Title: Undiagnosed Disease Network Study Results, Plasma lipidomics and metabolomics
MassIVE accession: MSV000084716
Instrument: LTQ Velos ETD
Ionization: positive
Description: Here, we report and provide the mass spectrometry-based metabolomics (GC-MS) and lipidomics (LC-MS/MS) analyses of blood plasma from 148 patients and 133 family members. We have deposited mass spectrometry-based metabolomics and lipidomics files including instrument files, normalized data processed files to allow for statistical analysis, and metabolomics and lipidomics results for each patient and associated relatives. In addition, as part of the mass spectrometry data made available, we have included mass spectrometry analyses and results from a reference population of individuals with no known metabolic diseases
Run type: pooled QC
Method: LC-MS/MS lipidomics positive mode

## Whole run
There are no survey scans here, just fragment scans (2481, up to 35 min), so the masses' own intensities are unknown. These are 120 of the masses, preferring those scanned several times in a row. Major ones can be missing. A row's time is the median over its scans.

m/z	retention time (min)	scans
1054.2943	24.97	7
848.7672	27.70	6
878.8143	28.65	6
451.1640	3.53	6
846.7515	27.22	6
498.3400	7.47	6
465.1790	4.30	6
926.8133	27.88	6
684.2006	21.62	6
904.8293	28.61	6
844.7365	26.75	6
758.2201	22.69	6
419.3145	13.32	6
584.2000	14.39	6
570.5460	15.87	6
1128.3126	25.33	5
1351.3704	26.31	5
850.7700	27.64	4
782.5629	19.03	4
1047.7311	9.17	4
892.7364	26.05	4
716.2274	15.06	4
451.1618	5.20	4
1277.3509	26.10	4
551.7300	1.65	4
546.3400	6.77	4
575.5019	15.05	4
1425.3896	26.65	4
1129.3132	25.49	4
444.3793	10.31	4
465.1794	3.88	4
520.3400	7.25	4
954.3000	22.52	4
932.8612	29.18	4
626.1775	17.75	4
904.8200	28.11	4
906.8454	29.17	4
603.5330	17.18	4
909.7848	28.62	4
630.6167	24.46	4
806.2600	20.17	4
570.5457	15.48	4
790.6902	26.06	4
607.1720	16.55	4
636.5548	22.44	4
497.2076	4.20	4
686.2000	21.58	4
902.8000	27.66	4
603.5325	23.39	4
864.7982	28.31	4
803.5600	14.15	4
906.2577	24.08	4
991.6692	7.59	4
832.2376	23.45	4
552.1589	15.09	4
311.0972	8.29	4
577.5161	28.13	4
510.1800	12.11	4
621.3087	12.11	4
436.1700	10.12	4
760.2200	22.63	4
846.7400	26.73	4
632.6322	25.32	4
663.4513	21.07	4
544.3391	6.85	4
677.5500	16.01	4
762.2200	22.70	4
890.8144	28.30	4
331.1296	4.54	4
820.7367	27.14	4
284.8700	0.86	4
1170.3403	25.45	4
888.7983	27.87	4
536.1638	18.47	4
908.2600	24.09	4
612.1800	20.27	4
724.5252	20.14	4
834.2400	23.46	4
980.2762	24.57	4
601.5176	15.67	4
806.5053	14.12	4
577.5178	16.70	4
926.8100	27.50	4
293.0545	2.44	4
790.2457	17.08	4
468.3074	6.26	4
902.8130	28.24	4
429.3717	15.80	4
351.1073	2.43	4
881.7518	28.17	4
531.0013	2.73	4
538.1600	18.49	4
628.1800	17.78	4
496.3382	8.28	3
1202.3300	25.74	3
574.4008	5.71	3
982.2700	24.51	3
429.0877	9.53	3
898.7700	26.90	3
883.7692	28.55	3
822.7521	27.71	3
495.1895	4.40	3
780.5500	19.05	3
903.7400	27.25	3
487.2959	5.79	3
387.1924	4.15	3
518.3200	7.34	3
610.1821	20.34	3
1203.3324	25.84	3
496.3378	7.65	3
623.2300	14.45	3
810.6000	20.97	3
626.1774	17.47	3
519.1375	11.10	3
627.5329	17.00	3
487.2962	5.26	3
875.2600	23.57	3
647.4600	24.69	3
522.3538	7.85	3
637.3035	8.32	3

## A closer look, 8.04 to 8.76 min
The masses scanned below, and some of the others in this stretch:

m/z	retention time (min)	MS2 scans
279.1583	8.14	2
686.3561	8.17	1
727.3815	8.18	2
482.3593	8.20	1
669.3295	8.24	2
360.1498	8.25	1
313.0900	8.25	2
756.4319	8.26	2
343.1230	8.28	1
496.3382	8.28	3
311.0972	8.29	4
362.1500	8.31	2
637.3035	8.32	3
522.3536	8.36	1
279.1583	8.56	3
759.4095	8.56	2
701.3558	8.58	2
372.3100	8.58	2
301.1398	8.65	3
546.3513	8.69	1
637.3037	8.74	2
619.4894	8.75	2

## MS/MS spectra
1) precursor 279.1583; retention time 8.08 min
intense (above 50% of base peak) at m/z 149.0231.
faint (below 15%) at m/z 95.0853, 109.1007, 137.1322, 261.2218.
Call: Tentatively Dibutyl phthalate, CCCCOC(=O)c1ccccc1C(=O)OCCCC or a related isomer (C16H22O4, [M+H]+). (p = 0.51). Class: Benzene and substituted derivatives.
Fragment ions: 95.0853: C7H11+; 109.1007: C8H13+; 137.1322: C10H17+; 149.0231: C8H5O3+

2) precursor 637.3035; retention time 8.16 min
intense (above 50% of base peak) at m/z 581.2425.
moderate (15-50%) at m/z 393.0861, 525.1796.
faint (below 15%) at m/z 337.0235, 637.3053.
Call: Ion formula probably C33H51O8P2+. This ion alone may not settle the call. (p = 0.69).
Fragment ions: 337.0235: C11H15O8P2+; 393.0861: C15H23O8P2+; 525.1796: C25H35O8P2+; 581.2425: C29H43O8P2+; 637.3053: precursor

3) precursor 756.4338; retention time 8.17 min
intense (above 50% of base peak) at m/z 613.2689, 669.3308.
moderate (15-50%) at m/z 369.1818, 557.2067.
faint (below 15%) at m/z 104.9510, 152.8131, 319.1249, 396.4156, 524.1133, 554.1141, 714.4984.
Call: Tentative formulas, best first: C33H67NNaO16+ 0.08.

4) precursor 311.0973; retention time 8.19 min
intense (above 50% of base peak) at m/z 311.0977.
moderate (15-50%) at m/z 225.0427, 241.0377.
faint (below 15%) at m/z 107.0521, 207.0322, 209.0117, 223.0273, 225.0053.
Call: Reads as siloxane background ion. (p = 0.95)

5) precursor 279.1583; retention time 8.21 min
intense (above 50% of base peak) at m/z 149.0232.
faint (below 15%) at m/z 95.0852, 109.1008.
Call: Tentatively Dibutyl phthalate, CCCCOC(=O)c1ccccc1C(=O)OCCCC or a related isomer (C16H22O4, [M+H]+). (p = 0.51). Class: Benzene and substituted derivatives.
Fragment ions: 95.0852: C7H11+; 109.1008: C8H13+; 149.0232: C8H5O3+

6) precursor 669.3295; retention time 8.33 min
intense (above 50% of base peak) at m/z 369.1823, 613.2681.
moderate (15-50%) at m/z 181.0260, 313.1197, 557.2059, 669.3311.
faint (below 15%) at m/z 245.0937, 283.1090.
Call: Tentative formulas, best first: C34H55O9P2+ 0.17. Neutral losses: C4H8 to 613.2681.

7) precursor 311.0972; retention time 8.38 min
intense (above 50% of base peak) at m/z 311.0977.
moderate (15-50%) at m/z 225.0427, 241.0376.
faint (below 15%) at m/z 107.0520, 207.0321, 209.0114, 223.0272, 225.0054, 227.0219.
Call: Reads as siloxane background ion. (p = 0.95)

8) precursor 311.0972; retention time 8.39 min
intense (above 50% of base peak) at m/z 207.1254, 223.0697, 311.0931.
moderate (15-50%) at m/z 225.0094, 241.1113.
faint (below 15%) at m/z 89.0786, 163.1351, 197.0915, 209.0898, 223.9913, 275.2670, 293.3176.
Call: Reads as siloxane background ion. This scan alone may not settle the call. (p = 0.93)

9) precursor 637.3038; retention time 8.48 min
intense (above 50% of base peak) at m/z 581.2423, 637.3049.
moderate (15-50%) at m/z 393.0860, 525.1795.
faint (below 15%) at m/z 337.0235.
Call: Tentative formulas, best first: C29H49O15+ 0.77. The first would be C29H48O15 as [M+H]+. If C29H49O15+: peaks explained: 581.2423 C25H41O15+, 525.1795 C21H33O15+, 393.0860 C11H21O15+. Neutral losses: C4H8 to 581.2423.

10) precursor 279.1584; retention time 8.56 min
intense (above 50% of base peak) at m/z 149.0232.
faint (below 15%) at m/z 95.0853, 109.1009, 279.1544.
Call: Tentatively Dibutyl phthalate, CCCCOC(=O)c1ccccc1C(=O)OCCCC or a related isomer (C16H22O4, [M+H]+). (p = 0.51). Class: Benzene and substituted derivatives.
Fragment ions: 95.0853: C7H11+; 109.1009: C8H13+; 149.0232: C8H5O3+

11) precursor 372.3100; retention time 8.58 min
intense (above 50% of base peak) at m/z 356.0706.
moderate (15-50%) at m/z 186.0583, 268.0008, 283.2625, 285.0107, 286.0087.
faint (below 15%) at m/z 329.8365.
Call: Ion formula probably C21H42NO4+. This scan alone may not settle the call.

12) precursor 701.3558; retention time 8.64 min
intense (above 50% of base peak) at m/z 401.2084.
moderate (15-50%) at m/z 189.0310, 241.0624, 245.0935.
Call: Ion formula probably C35H59O10P2+. (p = 0.75).
Fragment ions: 189.0310: C7H10O4P+; 241.0624: C11H14O4P+; 245.0935: C11H18O4P+; 401.2084: C20H34O6P+

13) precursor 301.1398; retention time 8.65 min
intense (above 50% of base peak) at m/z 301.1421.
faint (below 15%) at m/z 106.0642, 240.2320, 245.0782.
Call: Ion formula probably C16H22NaO4+.

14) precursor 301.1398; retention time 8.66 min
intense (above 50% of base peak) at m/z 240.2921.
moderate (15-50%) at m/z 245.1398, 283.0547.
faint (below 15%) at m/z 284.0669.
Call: Ion formula probably C16H22NaO4+. This scan alone may not settle the call.

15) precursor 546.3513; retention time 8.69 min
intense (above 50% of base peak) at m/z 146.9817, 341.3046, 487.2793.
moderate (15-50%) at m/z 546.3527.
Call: Probably LPC 18:0, C26H54NO7P, as [M+Na]+. (p = 0.74).
Fragment ions: 146.9817: C2H5NaO4P+; 341.3046: C21H41O3+; 487.2793: C23H45NaO7P+; 546.3527: precursor

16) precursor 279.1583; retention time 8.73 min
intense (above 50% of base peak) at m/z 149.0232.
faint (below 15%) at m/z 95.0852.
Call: Tentatively Dibutyl phthalate, CCCCOC(=O)c1ccccc1C(=O)OCCCC or a related isomer (C16H22O4, [M+H]+). (p = 0.52). Class: Benzene and substituted derivatives.
Fragment ions: 95.0852: C7H11+; 149.0232: C8H5O3+

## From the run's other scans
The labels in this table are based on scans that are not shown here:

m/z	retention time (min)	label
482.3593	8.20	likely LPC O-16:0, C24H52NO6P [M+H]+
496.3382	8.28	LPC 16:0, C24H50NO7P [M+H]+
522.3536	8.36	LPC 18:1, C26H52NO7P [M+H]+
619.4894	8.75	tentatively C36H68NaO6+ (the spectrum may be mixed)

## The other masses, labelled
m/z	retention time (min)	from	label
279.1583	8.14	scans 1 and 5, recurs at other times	tentatively Dibutyl phthalate or an isomer, C16H22O4 [M+H]+, usually a lab contaminant (perhaps background, or a peak's tail)
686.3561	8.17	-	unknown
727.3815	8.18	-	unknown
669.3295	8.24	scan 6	unknown
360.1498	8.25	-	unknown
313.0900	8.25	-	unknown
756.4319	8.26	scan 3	unknown
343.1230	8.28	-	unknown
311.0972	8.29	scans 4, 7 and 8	probably a siloxane background ion
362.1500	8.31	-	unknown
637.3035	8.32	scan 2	tentatively C33H51O8P2+
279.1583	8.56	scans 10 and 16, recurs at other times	tentatively Dibutyl phthalate or an isomer, C16H22O4 [M+H]+, usually a lab contaminant (perhaps background, or a peak's tail)
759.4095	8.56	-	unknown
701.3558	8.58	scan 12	tentatively C35H59O10P2+
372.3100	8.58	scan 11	tentatively C21H42NO4+
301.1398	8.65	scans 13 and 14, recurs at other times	tentatively C16H22NaO4+ (perhaps background, or a peak's tail)
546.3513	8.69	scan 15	likely LPC 18:0, C26H54NO7P [M+Na]+
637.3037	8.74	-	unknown